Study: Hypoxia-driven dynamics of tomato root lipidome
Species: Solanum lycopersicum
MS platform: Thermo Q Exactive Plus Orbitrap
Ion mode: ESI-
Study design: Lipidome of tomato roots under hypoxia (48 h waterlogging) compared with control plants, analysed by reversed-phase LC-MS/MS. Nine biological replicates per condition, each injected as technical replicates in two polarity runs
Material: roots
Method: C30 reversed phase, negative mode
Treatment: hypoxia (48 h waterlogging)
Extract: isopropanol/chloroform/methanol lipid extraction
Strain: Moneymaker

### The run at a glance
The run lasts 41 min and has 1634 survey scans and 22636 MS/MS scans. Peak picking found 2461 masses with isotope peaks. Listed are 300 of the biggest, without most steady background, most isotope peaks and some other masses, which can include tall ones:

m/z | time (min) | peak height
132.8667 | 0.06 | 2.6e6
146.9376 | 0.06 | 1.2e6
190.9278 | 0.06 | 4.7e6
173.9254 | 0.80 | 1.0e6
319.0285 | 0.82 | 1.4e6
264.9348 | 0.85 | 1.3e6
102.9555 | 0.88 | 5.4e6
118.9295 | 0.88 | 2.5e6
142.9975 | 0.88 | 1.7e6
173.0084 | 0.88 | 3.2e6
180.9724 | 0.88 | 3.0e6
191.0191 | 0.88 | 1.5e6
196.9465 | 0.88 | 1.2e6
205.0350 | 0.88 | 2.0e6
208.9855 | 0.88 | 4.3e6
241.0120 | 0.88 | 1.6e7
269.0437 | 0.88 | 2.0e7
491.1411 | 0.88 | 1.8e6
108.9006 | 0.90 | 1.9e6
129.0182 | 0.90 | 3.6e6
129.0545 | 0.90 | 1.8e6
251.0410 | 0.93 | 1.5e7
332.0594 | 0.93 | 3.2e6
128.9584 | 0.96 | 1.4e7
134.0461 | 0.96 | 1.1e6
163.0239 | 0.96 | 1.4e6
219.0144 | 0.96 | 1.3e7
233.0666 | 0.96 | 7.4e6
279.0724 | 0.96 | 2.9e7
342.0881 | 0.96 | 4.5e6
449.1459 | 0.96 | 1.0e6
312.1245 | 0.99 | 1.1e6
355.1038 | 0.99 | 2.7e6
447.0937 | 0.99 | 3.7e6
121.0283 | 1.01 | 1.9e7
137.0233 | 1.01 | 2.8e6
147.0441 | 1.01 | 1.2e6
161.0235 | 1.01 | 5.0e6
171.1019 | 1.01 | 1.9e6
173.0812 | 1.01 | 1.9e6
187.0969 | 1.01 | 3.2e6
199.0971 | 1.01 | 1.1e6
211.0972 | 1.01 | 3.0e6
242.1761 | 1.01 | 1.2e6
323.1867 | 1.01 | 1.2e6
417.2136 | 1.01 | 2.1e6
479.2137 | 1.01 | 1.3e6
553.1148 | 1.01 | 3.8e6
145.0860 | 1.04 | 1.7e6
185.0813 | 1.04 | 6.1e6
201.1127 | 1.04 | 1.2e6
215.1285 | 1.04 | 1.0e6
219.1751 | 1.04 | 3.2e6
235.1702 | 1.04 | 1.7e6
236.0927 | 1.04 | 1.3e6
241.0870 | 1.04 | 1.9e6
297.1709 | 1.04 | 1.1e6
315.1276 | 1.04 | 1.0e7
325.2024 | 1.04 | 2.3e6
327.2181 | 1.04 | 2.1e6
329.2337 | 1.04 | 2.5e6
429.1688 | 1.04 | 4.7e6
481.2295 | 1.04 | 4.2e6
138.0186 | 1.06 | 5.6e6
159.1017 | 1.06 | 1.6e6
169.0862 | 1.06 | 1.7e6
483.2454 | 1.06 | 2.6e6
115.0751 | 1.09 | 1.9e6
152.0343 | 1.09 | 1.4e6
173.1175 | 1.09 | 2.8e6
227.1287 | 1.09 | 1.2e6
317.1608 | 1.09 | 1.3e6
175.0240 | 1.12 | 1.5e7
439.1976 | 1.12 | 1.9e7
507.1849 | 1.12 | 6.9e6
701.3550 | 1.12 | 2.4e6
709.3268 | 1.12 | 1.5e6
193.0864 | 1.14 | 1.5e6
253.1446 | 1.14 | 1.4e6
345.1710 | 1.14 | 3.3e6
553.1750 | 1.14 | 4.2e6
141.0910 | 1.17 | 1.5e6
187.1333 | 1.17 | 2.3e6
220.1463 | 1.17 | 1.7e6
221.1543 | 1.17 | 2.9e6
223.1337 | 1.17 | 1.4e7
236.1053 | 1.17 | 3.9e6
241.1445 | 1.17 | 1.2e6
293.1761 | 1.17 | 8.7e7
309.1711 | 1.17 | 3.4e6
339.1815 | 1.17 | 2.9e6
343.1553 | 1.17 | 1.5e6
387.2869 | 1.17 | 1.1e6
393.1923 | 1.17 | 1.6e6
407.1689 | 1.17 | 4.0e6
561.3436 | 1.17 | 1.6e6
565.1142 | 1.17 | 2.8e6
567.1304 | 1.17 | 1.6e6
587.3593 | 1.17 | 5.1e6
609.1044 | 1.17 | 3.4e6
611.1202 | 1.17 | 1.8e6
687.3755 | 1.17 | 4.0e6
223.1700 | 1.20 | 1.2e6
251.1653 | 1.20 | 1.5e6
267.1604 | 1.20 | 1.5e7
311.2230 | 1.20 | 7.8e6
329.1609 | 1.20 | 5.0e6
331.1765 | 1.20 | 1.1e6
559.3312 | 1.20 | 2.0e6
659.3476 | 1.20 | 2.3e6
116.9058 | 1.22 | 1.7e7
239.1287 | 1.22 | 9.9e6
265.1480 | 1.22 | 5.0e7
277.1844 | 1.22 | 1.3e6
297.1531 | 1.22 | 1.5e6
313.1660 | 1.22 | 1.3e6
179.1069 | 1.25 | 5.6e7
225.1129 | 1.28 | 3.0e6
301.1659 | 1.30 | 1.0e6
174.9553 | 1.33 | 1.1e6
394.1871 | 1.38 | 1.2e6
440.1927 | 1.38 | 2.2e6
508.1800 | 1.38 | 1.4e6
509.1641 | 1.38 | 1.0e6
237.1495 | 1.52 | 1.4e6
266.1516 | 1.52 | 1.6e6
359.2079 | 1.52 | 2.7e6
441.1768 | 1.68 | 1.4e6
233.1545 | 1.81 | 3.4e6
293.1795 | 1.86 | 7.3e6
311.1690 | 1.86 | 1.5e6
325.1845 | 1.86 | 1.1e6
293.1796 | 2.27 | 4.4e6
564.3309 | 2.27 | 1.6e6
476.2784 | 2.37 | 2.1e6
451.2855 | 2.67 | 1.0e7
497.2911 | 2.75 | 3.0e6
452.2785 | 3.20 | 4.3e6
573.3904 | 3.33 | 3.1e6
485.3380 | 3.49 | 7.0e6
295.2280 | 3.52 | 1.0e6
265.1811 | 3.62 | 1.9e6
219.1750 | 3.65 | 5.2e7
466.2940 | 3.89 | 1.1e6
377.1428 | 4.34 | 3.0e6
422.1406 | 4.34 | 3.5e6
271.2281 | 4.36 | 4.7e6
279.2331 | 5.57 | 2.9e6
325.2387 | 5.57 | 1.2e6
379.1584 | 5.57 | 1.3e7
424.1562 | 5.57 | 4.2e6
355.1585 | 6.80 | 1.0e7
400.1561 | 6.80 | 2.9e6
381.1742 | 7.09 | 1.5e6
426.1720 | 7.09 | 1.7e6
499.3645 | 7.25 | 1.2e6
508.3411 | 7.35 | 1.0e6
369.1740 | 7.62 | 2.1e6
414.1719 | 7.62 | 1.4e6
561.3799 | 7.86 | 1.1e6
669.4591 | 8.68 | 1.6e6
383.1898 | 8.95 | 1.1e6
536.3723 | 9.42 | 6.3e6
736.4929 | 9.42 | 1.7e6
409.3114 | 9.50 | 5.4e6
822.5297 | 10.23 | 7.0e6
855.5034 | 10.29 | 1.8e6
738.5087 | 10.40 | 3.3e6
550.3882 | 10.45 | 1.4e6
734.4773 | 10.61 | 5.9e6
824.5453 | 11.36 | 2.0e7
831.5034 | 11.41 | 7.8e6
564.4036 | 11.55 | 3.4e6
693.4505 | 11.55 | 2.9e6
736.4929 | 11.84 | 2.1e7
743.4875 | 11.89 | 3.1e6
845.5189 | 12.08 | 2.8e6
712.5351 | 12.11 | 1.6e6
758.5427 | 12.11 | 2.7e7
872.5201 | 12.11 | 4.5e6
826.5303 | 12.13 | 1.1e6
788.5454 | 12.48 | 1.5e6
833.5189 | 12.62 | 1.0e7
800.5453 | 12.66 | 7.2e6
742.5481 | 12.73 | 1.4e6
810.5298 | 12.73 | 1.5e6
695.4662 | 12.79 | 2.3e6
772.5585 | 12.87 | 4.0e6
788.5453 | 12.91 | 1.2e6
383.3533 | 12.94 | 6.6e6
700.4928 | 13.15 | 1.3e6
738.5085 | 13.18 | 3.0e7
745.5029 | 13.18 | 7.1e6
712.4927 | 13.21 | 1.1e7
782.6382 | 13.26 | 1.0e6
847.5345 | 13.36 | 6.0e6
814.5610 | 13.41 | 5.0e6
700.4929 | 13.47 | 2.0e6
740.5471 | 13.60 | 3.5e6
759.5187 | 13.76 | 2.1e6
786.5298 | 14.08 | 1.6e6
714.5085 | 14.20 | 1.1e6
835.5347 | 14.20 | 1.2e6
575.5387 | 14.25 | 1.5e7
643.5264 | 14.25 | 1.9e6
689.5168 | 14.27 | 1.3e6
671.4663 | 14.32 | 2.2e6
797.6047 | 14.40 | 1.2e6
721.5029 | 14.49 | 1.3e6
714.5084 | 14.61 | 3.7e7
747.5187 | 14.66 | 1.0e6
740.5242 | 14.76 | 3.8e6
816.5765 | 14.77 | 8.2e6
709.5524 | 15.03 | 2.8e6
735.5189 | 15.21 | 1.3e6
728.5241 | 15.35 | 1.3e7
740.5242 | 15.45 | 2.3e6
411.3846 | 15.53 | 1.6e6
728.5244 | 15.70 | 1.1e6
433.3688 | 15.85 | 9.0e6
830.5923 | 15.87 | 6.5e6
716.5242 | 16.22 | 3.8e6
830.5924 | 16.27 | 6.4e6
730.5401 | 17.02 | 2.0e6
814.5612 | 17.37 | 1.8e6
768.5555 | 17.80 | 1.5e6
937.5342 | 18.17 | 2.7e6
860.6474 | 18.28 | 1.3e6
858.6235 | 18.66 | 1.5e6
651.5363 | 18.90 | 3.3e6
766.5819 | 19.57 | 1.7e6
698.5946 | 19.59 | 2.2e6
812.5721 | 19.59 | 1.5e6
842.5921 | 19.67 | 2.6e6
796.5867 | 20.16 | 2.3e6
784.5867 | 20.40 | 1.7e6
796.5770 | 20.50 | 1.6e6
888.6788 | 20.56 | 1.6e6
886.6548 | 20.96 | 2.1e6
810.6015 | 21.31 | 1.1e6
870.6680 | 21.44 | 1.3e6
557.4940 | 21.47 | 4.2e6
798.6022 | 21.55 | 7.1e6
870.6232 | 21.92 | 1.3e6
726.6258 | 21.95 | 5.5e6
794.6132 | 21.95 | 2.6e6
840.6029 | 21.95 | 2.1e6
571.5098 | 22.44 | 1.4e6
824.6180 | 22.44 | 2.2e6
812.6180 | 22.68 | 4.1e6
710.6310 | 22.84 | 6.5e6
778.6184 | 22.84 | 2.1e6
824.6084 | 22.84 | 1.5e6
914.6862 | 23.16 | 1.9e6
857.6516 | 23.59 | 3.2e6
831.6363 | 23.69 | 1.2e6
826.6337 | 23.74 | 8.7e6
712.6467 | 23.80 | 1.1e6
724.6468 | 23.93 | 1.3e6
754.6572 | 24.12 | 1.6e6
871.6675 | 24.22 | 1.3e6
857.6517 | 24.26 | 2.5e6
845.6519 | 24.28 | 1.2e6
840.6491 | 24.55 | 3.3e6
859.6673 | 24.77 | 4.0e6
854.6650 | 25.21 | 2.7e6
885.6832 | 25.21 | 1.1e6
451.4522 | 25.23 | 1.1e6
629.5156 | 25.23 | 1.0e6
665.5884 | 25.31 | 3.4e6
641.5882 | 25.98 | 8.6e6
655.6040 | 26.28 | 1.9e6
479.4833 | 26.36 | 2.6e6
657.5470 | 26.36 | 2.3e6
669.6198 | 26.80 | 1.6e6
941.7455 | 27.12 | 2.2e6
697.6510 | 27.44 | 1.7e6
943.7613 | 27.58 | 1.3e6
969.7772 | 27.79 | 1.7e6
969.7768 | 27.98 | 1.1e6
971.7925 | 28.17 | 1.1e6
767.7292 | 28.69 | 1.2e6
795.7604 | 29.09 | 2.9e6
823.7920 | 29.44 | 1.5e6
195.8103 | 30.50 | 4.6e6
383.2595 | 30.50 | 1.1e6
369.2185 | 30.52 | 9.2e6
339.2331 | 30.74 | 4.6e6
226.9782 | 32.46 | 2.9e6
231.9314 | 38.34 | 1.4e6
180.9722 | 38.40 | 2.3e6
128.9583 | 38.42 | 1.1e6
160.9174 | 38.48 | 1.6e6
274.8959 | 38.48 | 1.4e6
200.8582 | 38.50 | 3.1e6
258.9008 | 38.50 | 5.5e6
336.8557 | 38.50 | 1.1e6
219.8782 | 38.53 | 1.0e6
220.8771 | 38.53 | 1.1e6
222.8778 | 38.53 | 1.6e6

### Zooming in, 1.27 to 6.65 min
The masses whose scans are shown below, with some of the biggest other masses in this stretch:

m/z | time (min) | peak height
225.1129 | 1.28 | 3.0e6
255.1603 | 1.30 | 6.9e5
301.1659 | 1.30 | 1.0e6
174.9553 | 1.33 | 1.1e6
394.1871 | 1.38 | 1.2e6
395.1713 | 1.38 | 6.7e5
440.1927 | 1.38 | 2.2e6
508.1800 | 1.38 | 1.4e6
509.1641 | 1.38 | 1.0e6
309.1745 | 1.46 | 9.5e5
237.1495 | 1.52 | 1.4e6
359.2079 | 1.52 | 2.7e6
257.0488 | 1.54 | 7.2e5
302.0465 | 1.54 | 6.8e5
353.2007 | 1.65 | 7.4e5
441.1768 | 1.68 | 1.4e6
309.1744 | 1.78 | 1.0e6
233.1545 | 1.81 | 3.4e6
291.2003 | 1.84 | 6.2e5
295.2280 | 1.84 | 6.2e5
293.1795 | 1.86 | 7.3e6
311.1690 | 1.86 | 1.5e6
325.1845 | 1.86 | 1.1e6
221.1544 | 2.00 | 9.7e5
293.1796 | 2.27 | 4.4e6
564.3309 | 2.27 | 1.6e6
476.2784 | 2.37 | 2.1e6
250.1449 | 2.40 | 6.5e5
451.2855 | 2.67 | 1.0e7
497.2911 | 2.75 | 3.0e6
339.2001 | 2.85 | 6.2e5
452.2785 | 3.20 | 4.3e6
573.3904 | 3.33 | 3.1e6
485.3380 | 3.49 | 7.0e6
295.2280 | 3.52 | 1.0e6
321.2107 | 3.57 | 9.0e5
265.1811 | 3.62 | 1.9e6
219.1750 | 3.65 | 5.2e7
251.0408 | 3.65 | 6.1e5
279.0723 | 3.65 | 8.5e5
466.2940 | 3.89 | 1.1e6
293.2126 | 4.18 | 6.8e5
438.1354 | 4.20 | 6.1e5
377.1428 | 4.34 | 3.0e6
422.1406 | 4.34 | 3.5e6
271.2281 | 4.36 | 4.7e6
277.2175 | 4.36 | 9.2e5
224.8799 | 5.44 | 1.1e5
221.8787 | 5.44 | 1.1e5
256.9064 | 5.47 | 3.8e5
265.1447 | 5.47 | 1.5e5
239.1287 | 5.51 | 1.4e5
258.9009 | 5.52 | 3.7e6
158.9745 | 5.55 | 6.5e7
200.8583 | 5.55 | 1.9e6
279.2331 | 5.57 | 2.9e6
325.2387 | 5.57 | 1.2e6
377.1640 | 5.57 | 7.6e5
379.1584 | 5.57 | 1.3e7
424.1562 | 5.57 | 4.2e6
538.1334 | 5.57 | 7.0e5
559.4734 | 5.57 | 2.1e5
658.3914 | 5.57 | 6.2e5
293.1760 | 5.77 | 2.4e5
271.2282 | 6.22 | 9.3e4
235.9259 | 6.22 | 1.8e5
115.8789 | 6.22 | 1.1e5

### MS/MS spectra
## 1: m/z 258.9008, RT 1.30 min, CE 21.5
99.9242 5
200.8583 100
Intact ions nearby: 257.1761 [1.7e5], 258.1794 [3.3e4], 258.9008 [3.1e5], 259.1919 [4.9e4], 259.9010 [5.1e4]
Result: Reads as inorganic or metal-containing ion. This scan alone may not settle the call.

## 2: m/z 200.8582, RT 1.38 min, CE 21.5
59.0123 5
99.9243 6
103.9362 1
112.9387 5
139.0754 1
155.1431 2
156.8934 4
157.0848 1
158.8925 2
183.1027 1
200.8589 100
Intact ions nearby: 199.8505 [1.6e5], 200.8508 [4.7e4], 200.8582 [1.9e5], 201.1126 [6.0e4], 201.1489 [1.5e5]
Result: Reads as inorganic or metal-containing ion. This scan alone may not settle the call. The spectrum may be mixed.

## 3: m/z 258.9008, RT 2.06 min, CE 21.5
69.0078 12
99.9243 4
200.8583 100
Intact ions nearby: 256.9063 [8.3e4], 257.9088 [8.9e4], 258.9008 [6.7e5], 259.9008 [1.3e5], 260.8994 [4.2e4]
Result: Reads as inorganic or metal-containing ion. This scan alone may not settle the call.

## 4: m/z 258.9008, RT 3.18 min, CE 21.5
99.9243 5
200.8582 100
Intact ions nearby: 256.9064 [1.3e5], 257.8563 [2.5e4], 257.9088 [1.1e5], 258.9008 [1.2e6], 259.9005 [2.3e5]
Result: Reads as inorganic or metal-containing ion. This scan alone may not settle the call.

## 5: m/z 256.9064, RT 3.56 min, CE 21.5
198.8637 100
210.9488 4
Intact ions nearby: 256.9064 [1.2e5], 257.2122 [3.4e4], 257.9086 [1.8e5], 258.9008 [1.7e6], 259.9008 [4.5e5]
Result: Reads as inorganic or metal-containing ion.

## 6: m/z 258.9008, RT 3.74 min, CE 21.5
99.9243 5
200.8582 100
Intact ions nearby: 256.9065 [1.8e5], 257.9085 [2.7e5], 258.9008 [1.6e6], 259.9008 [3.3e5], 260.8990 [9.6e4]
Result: Reads as inorganic or metal-containing ion. This scan alone may not settle the call.

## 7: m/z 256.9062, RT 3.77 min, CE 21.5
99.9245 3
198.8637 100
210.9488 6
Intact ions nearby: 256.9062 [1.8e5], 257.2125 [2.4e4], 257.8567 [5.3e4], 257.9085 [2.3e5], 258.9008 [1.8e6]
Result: Reads as inorganic or metal-containing ion. This scan alone may not settle the call.

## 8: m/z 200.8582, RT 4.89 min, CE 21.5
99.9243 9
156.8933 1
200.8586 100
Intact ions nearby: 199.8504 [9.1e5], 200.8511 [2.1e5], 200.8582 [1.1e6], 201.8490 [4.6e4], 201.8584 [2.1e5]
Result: Reads as inorganic or metal-containing ion. This scan alone may not settle the call.

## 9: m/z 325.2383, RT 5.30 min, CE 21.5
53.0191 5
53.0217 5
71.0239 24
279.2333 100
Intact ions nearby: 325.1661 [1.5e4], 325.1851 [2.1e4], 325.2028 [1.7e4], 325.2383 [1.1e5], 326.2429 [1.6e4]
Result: Ion formula C19H33O4-; adduct and structure open.

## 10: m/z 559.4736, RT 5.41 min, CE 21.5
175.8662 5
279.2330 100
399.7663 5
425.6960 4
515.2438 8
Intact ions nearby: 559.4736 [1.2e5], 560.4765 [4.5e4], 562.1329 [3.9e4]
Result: Ion formula C36H63O4-; adduct and structure open.

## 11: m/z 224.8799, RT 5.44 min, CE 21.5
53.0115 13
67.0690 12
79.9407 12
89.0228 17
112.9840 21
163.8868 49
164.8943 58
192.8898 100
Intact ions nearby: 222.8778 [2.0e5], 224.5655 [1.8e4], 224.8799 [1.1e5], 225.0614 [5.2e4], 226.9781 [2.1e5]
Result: Reads as inorganic or metal-containing ion.

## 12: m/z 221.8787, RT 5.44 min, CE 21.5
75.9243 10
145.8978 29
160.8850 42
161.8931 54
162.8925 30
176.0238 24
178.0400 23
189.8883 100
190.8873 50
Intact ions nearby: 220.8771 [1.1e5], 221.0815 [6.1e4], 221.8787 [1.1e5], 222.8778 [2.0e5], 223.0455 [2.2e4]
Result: Reads as inorganic or metal-containing ion.

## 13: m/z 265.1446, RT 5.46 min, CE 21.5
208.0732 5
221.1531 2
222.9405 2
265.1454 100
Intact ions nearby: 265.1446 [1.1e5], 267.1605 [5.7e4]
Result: Ion formula C15H21O4-; adduct and structure open.

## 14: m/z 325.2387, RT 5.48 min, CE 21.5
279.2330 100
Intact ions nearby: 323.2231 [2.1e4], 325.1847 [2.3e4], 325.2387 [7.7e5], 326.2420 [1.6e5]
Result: Ion formula C19H33O4-; adduct and structure open.

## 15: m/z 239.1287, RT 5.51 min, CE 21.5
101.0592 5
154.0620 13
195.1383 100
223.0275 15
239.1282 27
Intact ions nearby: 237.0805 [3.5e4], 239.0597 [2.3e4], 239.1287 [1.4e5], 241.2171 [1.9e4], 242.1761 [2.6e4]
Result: Likely formula C13H20O4 ([M-H]-, ion C13H19O4-).
Structure candidates for C13H20O4 [M-H]-, most likely first: CC(C)CC(=O)C1=C(O)C(CC(C)C)OC1=O, p=0.07; CC(C)(C)C(=O)C1(O)OC(=O)C=C1C(C)(C)C (in silico), p=0.07; none of these, p=0.86

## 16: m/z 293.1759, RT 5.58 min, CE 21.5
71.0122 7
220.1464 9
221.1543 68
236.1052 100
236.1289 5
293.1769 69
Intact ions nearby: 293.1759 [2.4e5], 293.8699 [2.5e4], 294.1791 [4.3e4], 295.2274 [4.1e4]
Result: Ion formula C17H25O4-; adduct and structure open.

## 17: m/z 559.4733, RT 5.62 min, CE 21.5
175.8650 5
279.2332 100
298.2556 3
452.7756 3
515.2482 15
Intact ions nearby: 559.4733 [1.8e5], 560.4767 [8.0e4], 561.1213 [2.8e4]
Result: Ion formula C36H63O4-; adduct and structure open.

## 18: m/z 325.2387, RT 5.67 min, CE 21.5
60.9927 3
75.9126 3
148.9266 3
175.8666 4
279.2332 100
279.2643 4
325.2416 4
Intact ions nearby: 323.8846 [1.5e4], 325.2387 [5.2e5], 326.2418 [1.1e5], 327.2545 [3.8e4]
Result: Ion formula C19H33O4-; adduct and structure open.

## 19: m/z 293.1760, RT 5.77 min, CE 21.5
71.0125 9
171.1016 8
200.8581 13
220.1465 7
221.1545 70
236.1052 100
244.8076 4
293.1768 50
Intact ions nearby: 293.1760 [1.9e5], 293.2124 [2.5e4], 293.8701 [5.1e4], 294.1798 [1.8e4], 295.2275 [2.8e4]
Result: Likely formula C17H26O4 ([M-H]-, ion C17H25O4-).
Structure candidates for C17H26O4 [M-H]-, most likely first: CC(C)(C)C1=CC(O)(CCC(=O)O)C=C(C(C)(C)C)C1=O, p=0.37; CCOC(=O)C1=CC(O)(C(C)(C)C)C(=O)C(C(C)(C)C)=C1, p=0.04; (3,5-ditert-butyl-4-hydroxyphenyl) 3-hydroxypropanoate, CC(C)(C)c1cc(OC(=O)CCO)cc(C(C)(C)C)c1O, p=0.04; none of these, p=0.55

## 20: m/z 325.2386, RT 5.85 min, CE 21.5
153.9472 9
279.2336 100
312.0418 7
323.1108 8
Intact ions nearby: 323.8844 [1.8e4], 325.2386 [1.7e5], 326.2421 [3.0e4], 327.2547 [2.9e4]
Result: Ion formula C19H33O4-; adduct and structure open.

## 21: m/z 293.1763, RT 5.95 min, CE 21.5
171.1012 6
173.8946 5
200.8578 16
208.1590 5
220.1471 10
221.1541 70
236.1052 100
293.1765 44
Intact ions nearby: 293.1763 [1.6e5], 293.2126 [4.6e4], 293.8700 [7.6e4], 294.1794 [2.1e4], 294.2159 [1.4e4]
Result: Likely formula C17H26O4 ([M-H]-, ion C17H25O4-).
Structure candidates for C17H26O4 [M-H]-, most likely first: CC(C)(C)C1=CC(O)(CCC(=O)O)C=C(C(C)(C)C)C1=O, p=0.36; CCOC(=O)C1=CC(O)(C(C)(C)C)C(=O)C(C(C)(C)C)=C1, p=0.04; (3,5-ditert-butyl-4-hydroxyphenyl) 3-hydroxypropanoate, CC(C)(C)c1cc(OC(=O)CCO)cc(C(C)(C)C)c1O, p=0.04; none of these, p=0.56

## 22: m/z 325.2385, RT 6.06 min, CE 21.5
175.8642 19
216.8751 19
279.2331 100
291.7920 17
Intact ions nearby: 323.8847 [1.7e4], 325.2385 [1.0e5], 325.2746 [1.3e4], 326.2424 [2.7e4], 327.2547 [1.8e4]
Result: Ion formula C19H33O4-; adduct and structure open.

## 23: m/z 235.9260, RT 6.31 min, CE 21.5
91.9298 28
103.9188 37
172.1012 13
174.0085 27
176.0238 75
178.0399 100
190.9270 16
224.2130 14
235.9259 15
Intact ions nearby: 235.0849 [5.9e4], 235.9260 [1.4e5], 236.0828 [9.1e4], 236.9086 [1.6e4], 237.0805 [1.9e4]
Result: Reads as inorganic or metal-containing ion. This scan alone may not settle the call.

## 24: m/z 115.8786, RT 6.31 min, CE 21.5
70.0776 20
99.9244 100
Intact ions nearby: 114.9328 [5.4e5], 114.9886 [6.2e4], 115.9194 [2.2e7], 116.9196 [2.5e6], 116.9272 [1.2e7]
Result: Reads as inorganic or metal-containing ion. This scan alone may not settle the call. The spectrum may be mixed.

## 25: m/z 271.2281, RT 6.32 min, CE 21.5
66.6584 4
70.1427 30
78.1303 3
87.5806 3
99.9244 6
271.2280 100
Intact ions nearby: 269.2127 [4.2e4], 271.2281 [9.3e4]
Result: Ion formula probably C16H31O3-. This scan alone may not settle the call.

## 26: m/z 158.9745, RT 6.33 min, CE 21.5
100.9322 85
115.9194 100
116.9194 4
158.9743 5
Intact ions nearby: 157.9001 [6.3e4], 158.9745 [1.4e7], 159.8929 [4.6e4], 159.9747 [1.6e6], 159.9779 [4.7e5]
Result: Reads as inorganic or metal-containing ion.

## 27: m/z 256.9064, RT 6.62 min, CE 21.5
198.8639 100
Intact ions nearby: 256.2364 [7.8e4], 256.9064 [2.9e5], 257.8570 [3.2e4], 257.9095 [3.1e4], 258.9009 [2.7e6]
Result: Reads as inorganic or metal-containing ion. This scan alone may not settle the call.

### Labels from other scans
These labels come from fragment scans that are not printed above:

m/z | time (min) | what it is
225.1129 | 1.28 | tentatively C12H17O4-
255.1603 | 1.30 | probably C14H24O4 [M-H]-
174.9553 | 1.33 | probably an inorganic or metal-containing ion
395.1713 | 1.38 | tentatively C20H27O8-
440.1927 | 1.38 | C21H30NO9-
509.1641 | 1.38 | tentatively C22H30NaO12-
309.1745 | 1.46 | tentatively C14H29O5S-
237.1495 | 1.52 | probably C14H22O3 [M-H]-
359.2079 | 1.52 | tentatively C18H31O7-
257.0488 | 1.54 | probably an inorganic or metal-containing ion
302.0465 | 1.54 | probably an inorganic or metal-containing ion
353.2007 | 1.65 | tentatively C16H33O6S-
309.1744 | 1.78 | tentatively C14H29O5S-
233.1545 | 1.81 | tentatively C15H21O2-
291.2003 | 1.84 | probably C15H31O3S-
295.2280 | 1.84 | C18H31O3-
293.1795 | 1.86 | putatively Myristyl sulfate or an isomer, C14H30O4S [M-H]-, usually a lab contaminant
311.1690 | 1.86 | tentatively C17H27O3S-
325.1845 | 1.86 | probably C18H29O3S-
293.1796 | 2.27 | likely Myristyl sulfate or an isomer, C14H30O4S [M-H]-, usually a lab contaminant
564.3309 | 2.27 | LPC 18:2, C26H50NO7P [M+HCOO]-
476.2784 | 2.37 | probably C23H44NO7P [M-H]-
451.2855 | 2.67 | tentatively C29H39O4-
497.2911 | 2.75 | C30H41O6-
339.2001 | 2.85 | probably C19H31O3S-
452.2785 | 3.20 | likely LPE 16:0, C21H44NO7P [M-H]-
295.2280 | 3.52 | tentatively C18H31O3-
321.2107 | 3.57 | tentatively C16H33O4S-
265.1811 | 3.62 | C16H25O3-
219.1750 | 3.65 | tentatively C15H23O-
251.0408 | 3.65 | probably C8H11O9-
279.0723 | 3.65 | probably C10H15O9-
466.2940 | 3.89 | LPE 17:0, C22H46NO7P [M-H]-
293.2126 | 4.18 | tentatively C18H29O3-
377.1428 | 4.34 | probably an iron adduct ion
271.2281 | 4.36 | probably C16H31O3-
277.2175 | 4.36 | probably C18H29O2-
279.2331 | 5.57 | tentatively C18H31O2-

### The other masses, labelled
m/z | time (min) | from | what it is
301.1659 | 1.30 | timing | probably [M+HCOO]- of the molecule that gives 255.1603 (C14H24O4)
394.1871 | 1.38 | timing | probably [M-H]- of the molecule that gives 440.1927 (C20H29NO7)
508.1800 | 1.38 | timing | probably [M+HCOO+HCOONa]- of the molecule that gives 440.1927 (C20H29NO7)
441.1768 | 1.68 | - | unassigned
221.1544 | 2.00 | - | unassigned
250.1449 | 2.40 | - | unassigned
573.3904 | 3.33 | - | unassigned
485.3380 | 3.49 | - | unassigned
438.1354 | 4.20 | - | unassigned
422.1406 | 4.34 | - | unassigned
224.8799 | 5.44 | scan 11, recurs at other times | probably an inorganic or metal-containing ion (perhaps background, or a peak's tail)
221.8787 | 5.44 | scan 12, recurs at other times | probably an inorganic or metal-containing ion (perhaps background, or a peak's tail)
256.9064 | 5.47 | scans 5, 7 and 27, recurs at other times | probably an inorganic or metal-containing ion (perhaps background, or a peak's tail)
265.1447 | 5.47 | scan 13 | C15H21O4-
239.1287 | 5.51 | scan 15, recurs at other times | probably C13H20O4 [M-H]- (perhaps background, or a peak's tail)
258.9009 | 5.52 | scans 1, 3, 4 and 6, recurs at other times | probably an inorganic or metal-containing ion (perhaps background, or a peak's tail)
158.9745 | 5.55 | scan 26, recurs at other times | probably an inorganic or metal-containing ion (perhaps background, or a peak's tail)
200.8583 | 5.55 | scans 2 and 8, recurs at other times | probably an inorganic or metal-containing ion (perhaps background, or a peak's tail)
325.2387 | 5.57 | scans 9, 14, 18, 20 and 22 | C19H33O4-
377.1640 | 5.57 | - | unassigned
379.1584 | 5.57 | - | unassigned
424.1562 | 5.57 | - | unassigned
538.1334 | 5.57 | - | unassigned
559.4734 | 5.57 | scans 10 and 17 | C36H63O4-
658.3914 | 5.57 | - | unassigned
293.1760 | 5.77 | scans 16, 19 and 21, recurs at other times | probably C17H26O4 [M-H]- (perhaps background, or a peak's tail)
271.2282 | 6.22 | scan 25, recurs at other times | tentatively C16H31O3- (perhaps background, or a peak's tail)
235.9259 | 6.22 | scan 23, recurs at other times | probably an inorganic or metal-containing ion (perhaps background, or a peak's tail)
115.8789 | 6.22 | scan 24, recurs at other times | probably an inorganic or metal-containing ion (perhaps background, or a peak's tail)

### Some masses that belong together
- At 1.30 min, 2 masses probably come from one molecule, C14H24O4: 255.1603 [M-H]- and 301.1659 [M+HCOO]-.
- At 1.38 min, 3 masses probably come from one molecule, C20H29NO7: 440.1927 [M+HCOO]-, 394.1871 [M-H]- and 508.1800 [M+HCOO+HCOONa]-.